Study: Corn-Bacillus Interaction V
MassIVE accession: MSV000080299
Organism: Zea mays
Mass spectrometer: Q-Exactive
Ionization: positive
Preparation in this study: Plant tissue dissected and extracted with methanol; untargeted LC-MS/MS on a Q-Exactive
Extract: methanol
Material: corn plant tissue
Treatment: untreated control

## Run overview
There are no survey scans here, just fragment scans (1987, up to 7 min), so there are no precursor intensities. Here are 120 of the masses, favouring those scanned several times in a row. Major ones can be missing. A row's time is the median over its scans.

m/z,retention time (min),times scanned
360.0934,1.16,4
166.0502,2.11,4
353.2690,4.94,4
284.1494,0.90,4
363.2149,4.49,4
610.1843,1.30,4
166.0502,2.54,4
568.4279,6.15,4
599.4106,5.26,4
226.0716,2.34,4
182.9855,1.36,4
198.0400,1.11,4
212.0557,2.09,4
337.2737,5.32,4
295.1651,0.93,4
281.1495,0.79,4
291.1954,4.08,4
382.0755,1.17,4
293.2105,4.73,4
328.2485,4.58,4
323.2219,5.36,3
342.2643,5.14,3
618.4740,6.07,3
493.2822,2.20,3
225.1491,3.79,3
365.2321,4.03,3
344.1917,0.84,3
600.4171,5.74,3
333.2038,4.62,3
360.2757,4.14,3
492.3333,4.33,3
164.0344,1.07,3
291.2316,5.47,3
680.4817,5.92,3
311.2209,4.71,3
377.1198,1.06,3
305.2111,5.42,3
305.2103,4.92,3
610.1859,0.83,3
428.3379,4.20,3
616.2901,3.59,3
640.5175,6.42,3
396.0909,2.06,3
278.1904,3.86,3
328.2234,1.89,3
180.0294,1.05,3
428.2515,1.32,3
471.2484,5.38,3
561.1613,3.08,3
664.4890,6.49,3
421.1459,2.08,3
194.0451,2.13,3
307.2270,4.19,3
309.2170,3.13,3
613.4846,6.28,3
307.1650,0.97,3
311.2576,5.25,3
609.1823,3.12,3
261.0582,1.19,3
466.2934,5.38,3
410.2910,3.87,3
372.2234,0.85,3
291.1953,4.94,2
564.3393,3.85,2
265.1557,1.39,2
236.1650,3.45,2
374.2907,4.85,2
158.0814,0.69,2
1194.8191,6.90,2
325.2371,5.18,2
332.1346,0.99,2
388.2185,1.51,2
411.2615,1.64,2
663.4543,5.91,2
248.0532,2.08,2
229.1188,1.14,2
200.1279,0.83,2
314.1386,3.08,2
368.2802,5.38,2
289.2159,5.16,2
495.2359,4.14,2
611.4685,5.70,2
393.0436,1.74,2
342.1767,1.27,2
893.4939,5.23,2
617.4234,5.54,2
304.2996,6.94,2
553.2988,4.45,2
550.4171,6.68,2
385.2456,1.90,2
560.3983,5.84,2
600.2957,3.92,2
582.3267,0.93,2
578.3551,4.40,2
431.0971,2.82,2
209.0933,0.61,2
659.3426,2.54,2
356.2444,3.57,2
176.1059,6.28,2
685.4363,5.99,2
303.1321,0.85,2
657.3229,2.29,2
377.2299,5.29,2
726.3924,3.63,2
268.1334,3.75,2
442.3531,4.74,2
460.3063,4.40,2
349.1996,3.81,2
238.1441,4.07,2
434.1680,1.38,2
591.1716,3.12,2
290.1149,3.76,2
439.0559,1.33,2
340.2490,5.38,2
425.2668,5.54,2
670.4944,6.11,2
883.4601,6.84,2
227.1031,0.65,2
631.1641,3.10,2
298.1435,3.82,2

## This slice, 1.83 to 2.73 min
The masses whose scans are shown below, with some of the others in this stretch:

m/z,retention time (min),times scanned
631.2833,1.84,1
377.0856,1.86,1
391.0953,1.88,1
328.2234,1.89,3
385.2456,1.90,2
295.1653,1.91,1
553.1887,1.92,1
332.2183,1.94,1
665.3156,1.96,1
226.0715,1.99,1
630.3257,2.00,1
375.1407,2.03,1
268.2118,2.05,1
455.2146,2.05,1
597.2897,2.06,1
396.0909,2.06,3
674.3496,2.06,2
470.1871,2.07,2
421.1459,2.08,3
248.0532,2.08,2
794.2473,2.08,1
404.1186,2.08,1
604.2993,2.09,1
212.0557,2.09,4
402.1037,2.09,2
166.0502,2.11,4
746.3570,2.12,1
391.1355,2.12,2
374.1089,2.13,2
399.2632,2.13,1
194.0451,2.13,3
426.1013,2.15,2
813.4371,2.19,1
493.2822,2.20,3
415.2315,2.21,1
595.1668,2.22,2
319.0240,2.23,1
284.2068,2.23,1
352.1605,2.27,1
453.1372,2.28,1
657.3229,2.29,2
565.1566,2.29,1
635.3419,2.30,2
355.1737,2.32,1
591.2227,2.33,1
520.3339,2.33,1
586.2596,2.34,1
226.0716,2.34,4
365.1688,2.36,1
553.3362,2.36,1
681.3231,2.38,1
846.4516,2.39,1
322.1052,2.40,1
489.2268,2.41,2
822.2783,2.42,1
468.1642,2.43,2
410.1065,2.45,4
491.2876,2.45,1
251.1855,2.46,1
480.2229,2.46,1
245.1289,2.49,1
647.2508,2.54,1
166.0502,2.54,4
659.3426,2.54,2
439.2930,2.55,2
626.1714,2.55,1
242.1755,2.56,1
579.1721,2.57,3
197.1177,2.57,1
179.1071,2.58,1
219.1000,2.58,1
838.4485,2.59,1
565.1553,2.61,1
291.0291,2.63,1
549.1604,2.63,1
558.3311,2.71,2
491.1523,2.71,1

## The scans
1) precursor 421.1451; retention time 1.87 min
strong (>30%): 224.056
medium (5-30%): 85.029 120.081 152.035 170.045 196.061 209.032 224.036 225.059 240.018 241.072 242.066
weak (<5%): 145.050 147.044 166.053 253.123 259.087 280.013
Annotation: C16H25N2O11+; most likely C16H21NO11 as [M+NH4]+. No structure assigned. Confidence 0.92.

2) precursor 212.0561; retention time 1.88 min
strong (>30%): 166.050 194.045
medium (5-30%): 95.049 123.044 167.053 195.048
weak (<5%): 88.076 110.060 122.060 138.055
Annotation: Ion formula C9H10NO5+; adduct and structure open. Confidence 1.00.

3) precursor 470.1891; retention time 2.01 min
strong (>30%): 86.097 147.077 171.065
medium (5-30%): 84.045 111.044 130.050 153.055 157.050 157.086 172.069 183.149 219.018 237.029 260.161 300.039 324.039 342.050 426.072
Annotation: Ion formula C18H32NO13+; adduct and structure open. Confidence 0.94.

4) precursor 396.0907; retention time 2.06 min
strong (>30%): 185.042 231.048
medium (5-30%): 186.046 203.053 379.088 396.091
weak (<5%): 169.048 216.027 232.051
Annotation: Likely DIMBOA + O-Hex, COc1ccc2c(c1)OC(OC1OC(CO)C(O)C(O)C1O)C(=O)N2O or a close isomer (C15H19NO10, [M+Na]+). Confidence 0.86.

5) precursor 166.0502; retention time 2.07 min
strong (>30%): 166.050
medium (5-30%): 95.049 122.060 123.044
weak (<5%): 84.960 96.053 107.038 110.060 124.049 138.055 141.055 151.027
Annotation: Level 3: C8H7NO3 | [M+H]+ | Coixol or isomer | COc1ccc2[nH]c(=O)oc2c1

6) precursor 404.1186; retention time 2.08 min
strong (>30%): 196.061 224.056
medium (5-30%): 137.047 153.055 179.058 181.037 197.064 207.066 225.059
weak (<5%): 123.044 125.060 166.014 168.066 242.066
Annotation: This mass peaks at the same time as that of scan 1, and the two masses fit one molecule, C16H21NO11, as [M+NH4]+ there and [M+H]+ here. Losses from the precursor: C6H12O6 to 224.056. Tentatively COc1ccc2c(c1OC)OC(OC1OC(CO)C(O)C(O)C1O)C(=O)N2O or a related isomer (C16H21NO11, [M+H]+). Confidence 0.58.

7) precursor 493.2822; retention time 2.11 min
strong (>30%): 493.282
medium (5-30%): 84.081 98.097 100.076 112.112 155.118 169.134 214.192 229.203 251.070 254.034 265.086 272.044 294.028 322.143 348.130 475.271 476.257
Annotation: C28H37N4O4+; most likely C28H36N4O4 as [M+H]+. No structure assigned. Confidence 0.96.
Chance of each structure for C28H36N4O4 [M+H]+: O=C1C2c3cc(ccc3OC2c2ccc(O)cc2)C2CC(O)=NCCCN1CCCCNCCCN2 0.28; O=C1CC2NCCCNCCCCN(CCCN1)C(=O)C=Cc1ccc(O)c(c1)Oc1ccc2cc1 0.17; O=C1CC2NCCCCNCCCN(CCCN1)C(=O)C1c3cc2ccc3OC1c1ccc(O)cc1 0.05; O=C1CC2NCCCNCCCCN(CCCN1)C(=O)C1c3c(cccc32)OC1c1ccc(O)cc1 0.04; none of these 0.46

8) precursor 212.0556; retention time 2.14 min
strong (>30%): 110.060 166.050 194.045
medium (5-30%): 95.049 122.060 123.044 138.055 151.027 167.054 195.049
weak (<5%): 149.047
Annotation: Ion formula C9H10NO5+; adduct and structure open. Confidence 1.00.

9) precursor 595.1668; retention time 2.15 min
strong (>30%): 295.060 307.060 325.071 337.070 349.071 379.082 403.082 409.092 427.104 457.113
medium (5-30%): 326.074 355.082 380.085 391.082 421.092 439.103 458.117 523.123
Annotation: Putatively Vicenin 2 (C27H30O15, [M+H]+): O=c1cc(-c2ccc(O)cc2)oc2c(C3OC(CO)C(O)C(O)C3O)c(O)c(C3OC(CO)C(O)C(O)C3O)c(O)c12 Ambiguous: 5,7-dihydroxy-3-(4-hydroxyphenyl)-6,8-bis[3,4,5-trihydroxy-6-(hydroxymethyl)oxan-2-yl]chromen-4-one (O=c1c(-c2ccc(O)cc2)coc2c(C3OC(CO)C(O)C(O)C3O)c(O)c(C3OC(CO)C(O)C(O)C3O)c(O)c12) fits too.

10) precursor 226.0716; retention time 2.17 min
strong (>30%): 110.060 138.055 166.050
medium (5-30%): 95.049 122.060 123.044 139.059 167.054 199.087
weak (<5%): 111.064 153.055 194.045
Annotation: Tentative: HDMBOA (C10H11NO5, [M+H]+), OC1Oc2cc(OC)ccc2N(OC)C1=O, or a close isomer.

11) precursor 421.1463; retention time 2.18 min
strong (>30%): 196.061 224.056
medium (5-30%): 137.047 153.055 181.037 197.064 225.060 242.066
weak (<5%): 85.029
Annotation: Comes out with scan 6, and the two masses fit one molecule, C16H21NO11, as [M+H]+ there and [M+NH4]+ here. Likely COc1ccc2c(c1OC)OC(OC1OC(CO)C(O)C(O)C1O)C(=O)N2O or a close isomer (C16H21NO11, [M+NH4]+). Confidence 0.72. Likely class: Organooxygen compounds.

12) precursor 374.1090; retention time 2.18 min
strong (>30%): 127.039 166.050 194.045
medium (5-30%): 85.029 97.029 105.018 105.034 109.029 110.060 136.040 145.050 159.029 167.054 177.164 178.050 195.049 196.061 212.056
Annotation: Elutes with scan 4, and the two masses fit one molecule, C15H19NO10, as [M+Na]+ there and [M+H]+ here. [M+H]+ of C15H19NO10: DIMBOA + O-Hex, COc1ccc2c(c1)OC(OC1OC(CO)C(O)C(O)C1O)C(=O)N2O, or an isomer much like it. Confidence 0.92.

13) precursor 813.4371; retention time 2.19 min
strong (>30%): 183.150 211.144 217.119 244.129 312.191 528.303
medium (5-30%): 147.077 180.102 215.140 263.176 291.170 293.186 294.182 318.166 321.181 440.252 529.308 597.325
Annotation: C36H61N8O13+; most likely C36H60N8O13 as [M+H]+. No structure assigned. Confidence 0.87.

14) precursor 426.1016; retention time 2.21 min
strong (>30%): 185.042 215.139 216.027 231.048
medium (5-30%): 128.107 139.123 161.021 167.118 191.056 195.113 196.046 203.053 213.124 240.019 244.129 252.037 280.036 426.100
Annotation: Elutes with scan 11, and the two masses fit one molecule, C16H21NO11, as [M+NH4]+ there and [M+Na]+ here. The ion is then C16H21NNaO11+.
Chance of each structure for C16H21NO11 [M+Na]+: COc1ccc2c(c1OC)OC(OC1OC(CO)C(O)C(O)C1O)C(=O)N2O 0.33; COc1ccc2c(c1)OC(O)(C1(O)C(O)OC(CO)C(O)C1O)C(=O)N2OC 0.03; COc1cc2c(cc1OC)N(O)C(=O)C(OC1OC(CO)C(O)C(O)C1O)O2 (in silico) 0.03; COc1c(CO)ccc2c1OC(OC1OC(CO)C(O)C(O)C1O)C(=O)N2O 0.03; none of these 0.58

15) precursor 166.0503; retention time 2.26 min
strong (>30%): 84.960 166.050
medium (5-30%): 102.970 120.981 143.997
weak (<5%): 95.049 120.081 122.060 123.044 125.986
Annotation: Reads as calcium adduct ion (CaC2H12N3O3+). Confidence 0.59.

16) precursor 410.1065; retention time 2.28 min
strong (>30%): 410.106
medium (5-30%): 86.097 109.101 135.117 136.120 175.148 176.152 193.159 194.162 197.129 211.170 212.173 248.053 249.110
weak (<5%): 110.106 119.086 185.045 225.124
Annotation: Losses from the precursor: C6H10O5 to 248.053. C16H21NNaO10+; most likely C16H21NO10 as [M+Na]+. No structure assigned. A better scan would help confirm this. Confidence 0.74.

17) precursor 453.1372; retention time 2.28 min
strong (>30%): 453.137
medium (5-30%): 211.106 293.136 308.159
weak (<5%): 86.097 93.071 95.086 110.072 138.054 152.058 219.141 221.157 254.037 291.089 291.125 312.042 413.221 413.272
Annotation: Low-mass fragments fit 95.086 C7H11+, 93.071 C7H9+, 86.097 C5H12N+. Commonly read as 86.097 (leucine or isoleucine immonium), though other structures fit. No formula scored well. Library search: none.

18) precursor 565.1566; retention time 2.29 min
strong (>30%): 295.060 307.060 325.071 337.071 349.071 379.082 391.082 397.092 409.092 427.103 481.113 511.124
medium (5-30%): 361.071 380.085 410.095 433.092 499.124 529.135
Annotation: Losses from the precursor: 2 H2O to 529.135, 3 H2O to 511.124. Ion formula C26H29O14+; adduct and structure open. Confidence 1.00. Likely class: Flavonoids.

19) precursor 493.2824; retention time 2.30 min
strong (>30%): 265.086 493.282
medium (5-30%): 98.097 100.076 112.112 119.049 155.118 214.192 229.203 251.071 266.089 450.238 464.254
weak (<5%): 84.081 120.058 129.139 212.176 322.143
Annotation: Tentatively O=C1C2c3cc(ccc3OC2c2ccc(O)cc2)C2CC(O)=NCCCN1CCCCNCCCN2 or a related isomer (C28H36N4O4, [M+H]+). Confidence 0.51.
Chance of each structure for C28H36N4O4 [M+H]+: O=C1C2c3cc(ccc3OC2c2ccc(O)cc2)C2CC(O)=NCCCN1CCCCNCCCN2 0.35; O=C1CC2NCCCNCCCCN(CCCN1)C(=O)C=Cc1ccc(O)c(c1)Oc1ccc2cc1 0.12; O=C1CC2NCCCNCCCCN(CCCN1)C(=O)C1c3c(cccc32)OC1c1ccc(O)cc1 0.11; O=C1CC2NCCCCNCCCN(CCCN1)C(=O)C1c3cc2ccc3OC1c1ccc(O)cc1 0.06; none of these 0.36

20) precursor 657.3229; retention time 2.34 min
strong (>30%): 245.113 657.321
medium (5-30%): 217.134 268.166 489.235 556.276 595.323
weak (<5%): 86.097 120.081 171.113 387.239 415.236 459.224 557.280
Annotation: C30H46N6NaO9+; most likely C30H46N6O9 as [M+Na]+. No structure assigned. A better scan would help confirm this. Confidence 0.77.
Chance of each structure for C30H46N6O9 [M+Na]+: CC(C)CC(NC(=O)C1CCCN1C(=O)C1CCC(=O)N1)C(=O)N1CCCC1C(=O)N1CCCC1C(=O)NC(C(=O)O)C(C)O (in silico) 0.09; CCC(C)C(NC(=O)C1CCCN1C(=O)C1CCC(=O)N1)C(=O)N1CCCC1C(=O)N1CCCC1C(=O)NC(C(=O)O)C(C)O (in silico) 0.05; none of these 0.86

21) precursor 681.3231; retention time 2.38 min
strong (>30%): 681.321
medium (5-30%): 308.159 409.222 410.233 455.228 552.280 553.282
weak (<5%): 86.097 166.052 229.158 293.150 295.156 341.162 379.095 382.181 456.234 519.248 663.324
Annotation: Losses from the precursor: C5H7NO3 to 552.280. Likely CC(NC(=O)C(N)C(C)C)C(=O)N1CCCC1C(=O)NC(Cc1ccccc1)C(=O)N1CCCC1C(=O)NC(CCC(=O)O)C(=O)O or a close isomer (C32H46N6O9, [M+Na]+). Confidence 0.74. Likely class: Carboxylic acids and derivatives. Another ion of the same compound would help confirm this.

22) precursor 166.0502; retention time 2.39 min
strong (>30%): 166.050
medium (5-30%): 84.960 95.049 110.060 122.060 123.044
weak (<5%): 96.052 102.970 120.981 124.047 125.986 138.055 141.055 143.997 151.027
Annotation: Losses from the precursor: CO to 138.055, HNCO to 123.044, CO2 to 122.060. Ion formula C8H8NO3+; adduct and structure open. May be an in-source fragment. Confidence 1.00.

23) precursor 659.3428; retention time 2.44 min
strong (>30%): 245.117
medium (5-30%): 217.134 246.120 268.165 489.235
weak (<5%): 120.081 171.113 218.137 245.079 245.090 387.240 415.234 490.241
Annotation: Likely CC(NC(=O)C(N)C(C)C)C(=O)N1CCCC1C(=O)NC(Cc1ccccc1)C(=O)N1CCCC1C(=O)NC(CCC(=O)O)C(=O)O or a close isomer (C32H46N6O9, [M+H]+). Confidence 0.79.

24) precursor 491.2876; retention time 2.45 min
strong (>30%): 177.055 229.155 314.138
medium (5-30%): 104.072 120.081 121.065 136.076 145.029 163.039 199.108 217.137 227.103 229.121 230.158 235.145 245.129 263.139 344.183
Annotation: Ion formula probably C25H39N4O6+. Confidence 0.58.
Chance of each structure for C25H38N4O6 [M+H]+: tyrosyl-l-valyl-l-prolyl-l-leucine, CC(C)CC(NC(=O)C1CCCN1C(=O)C(NC(=O)C(N)Cc1ccc(O)cc1)C(C)C)C(=O)O 0.31; none of these 0.69

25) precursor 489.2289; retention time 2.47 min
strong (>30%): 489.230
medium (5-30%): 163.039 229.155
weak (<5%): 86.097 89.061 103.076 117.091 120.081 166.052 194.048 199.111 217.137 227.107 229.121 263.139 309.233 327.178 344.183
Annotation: Losses from the precursor: C6H10O5 to 327.178. Low-mass fragments fit 120.081 C8H10N+, 89.061 C4H9O2+, 86.097 C5H12N+. Commonly read as 120.081 (phenylalanine immonium), 89.061 (polyethylene glycol unit), 86.097 (leucine or isoleucine immonium), though other structures fit. No formula scored well. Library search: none.

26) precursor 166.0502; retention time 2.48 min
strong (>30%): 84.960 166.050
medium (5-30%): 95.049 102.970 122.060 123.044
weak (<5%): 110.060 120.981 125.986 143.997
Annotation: Ion formula C8H8NO3+; adduct and structure open. May be an in-source fragment. Some main peaks are unassigned, so the spectrum may be mixed.

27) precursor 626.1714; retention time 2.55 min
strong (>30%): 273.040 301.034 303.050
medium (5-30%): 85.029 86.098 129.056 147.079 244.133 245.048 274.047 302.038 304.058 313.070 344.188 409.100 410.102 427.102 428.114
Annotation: Ion formula probably C27H32NO16+. Confidence 0.87.

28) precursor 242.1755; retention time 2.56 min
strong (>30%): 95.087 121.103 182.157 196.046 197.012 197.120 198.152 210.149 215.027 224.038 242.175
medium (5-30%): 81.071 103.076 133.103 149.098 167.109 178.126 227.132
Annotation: Losses from the precursor: CH4O to 210.149. Ion formula probably C13H24NO3+. Some main peaks are unassigned, so the spectrum may be mixed.

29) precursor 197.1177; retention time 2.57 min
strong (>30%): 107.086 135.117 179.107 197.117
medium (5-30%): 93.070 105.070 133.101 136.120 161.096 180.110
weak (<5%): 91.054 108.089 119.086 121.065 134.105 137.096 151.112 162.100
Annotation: Level 2: Loliolide | C11H16O3 | [M+H]+ | CC1(C)CC(O)CC2(C)OC(=O)C=C12

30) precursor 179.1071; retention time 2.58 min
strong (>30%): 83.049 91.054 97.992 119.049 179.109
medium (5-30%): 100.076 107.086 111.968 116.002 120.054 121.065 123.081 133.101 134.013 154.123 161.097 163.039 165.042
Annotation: Losses from the precursor: H2O to 161.097, CH2O2 to 133.101. C11H15O2+; most likely C11H14O2 as [M+H]+. No structure assigned. Confidence 0.71.

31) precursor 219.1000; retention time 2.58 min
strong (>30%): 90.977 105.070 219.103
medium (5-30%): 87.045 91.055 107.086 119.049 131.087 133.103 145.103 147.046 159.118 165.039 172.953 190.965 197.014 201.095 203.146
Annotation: Comes out with scan 29, and the two masses fit one molecule, C11H16O3, as [M+H]+ there and [M+Na]+ here. Without that clue: Low-mass fragments fit 107.086 C8H11+, 105.070 C8H9+, 91.055 C7H7+, 87.045 C4H7O2+. No formula scored well. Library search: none.

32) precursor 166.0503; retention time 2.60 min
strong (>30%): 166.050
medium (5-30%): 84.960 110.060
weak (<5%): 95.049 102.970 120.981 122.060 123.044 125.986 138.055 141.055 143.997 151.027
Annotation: Reads as calcium adduct ion (CaC2H12N3O3+). Confidence 0.59.

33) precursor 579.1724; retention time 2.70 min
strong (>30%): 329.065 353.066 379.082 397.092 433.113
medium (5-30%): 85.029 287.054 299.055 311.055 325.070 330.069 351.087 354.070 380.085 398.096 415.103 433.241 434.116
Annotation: Losses from the precursor: C6H10O4 to 433.113. Tentatively CC1OC(OC2C(c3c(O)cc4oc(-c5ccc(O)c(O)c5)cc(=O)c4c3O)OC(C)C(O)C2O)C(O)C(O)C1O or a related isomer (C27H30O14, [M+H]+). Confidence 0.51. Likely class: Flavonoids.
Chance of each structure for C27H30O14 [M+H]+: CC1OC(OC2C(c3c(O)cc4oc(-c5ccc(O)c(O)c5)cc(=O)c4c3O)OC(C)C(O)C2O)C(O)C(O)C1O 0.11; none of these 0.89

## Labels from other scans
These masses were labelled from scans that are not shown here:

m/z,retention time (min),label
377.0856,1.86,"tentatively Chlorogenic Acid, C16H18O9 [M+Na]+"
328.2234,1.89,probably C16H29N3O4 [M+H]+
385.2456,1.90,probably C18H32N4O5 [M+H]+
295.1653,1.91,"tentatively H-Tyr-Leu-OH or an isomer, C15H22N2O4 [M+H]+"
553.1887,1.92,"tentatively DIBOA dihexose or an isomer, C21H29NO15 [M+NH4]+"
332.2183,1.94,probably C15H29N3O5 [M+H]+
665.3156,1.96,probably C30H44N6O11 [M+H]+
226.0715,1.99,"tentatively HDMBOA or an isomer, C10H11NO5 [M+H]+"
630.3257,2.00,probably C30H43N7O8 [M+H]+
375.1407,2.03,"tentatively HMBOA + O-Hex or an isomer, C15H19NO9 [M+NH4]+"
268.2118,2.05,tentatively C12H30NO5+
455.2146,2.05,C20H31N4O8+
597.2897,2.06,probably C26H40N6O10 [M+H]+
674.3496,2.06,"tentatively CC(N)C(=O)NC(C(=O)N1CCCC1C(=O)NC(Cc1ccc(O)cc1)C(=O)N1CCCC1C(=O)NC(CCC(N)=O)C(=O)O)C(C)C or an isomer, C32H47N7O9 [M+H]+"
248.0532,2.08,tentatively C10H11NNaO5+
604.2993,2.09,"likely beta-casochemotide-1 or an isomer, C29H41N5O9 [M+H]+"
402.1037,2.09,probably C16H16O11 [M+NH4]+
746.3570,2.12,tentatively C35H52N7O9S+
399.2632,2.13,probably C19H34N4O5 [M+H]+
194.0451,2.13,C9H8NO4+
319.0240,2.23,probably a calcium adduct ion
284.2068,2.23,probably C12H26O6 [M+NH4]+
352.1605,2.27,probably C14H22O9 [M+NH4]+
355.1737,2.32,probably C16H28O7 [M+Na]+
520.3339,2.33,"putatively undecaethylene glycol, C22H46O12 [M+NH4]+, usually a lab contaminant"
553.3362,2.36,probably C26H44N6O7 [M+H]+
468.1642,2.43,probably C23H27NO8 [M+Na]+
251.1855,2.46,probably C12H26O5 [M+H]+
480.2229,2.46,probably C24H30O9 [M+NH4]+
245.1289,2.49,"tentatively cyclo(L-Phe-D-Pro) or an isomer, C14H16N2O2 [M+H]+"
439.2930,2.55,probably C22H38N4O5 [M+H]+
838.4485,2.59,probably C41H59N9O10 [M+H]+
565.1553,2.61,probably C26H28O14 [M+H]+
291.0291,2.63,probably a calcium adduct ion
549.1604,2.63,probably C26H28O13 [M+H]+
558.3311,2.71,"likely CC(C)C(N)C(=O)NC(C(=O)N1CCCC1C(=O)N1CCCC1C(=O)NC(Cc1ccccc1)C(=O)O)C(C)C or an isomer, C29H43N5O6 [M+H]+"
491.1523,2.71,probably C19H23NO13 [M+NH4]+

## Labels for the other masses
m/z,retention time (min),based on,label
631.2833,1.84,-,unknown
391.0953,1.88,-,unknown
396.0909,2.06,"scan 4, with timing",probably [M+Na]+ of the molecule that gives 374.1089 (DIMBOA + O-Hex or an isomer)
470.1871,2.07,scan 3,C18H32NO13+
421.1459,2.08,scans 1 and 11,"likely COc1ccc2c(c1OC)OC(OC1OC(CO)C(O)C(O)C1O)C(=O)N2O or an isomer, C16H21NO11 [M+NH4]+"
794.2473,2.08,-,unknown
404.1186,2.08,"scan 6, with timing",probably [M+H]+ of the molecule that gives 421.1459 (C16H21NO11)
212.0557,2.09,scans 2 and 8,C9H10NO5+
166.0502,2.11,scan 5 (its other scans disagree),"tentatively Coixol or an isomer, C8H7NO3 [M+H]+"
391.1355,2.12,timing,probably [M+NH4]+ of the molecule that gives 374.1089 (DIMBOA + O-Hex or an isomer)
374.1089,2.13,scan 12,"DIMBOA + O-Hex or an isomer, C15H19NO10 [M+H]+"
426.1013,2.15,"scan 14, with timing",probably [M+Na]+ of the molecule that gives 421.1459 (C16H21NO11)
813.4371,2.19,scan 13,probably C36H60N8O13 [M+H]+
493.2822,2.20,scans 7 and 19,"tentatively O=C1C2c3cc(ccc3OC2c2ccc(O)cc2)C2CC(O)=NCCCN1CCCCNCCCN2 or an isomer, C28H36N4O4 [M+H]+"
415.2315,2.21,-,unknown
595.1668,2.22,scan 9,"putatively Vicenin 2 or an isomer, C27H30O15 [M+H]+"
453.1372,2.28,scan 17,unknown
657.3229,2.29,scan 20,probably C30H46N6O9 [M+Na]+
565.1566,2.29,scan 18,C26H29O14+
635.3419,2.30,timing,probably [M+H]+ of the molecule that gives 657.3229 (C30H46N6O9)
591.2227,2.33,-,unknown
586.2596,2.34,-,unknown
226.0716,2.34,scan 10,"tentatively HDMBOA or an isomer, C10H11NO5 [M+H]+"
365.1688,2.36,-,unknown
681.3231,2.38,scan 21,"likely CC(NC(=O)C(N)C(C)C)C(=O)N1CCCC1C(=O)NC(Cc1ccccc1)C(=O)N1CCCC1C(=O)NC(CCC(=O)O)C(=O)O or an isomer, C32H46N6O9 [M+Na]+"
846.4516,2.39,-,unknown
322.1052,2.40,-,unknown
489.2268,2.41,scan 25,unknown
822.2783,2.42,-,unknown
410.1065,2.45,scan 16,probably C16H21NO10 [M+Na]+
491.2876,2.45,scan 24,tentatively C25H39N4O6+
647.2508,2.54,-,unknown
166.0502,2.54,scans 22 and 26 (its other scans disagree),C8H8NO3+
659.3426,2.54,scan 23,"likely CC(NC(=O)C(N)C(C)C)C(=O)N1CCCC1C(=O)NC(Cc1ccccc1)C(=O)N1CCCC1C(=O)NC(CCC(=O)O)C(=O)O or an isomer, C32H46N6O9 [M+H]+"
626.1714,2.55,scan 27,tentatively C27H32NO16+
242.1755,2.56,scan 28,tentatively C13H24NO3+ (the spectrum may be mixed)
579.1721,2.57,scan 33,"tentatively CC1OC(OC2C(c3c(O)cc4oc(-c5ccc(O)c(O)c5)cc(=O)c4c3O)OC(C)C(O)C2O)C(O)C(O)C1O or an isomer, C27H30O14 [M+H]+"
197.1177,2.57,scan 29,"putatively Loliolide, C11H16O3 [M+H]+"
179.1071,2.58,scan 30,probably C11H14O2 [M+H]+
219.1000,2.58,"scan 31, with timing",probably [M+Na]+ of the molecule that gives 197.1177 (putatively Loliolide)

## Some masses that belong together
- At 2.08 min, 3 masses probably come from one molecule, likely COc1ccc2c(c1OC)OC(OC1OC(CO)C(O)C(O)C1O)C(=O)N2O or an isomer (C16H21NO11): 421.1459 [M+NH4]+, 404.1186 [M+H]+ and 426.1013 [M+Na]+.
- At 2.13 min, 3 masses probably come from one molecule, DIMBOA + O-Hex or an isomer (C15H19NO10): 374.1089 [M+H]+, 396.0909 [M+Na]+ and 391.1355 [M+NH4]+.
- At 2.29 min, 2 masses probably come from one molecule, C30H46N6O9: 657.3229 [M+Na]+ and 635.3419 [M+H]+.
- At 2.57 min, 2 masses probably come from one molecule, putatively Loliolide (C11H16O3): 197.1177 [M+H]+ and 219.1000 [M+Na]+.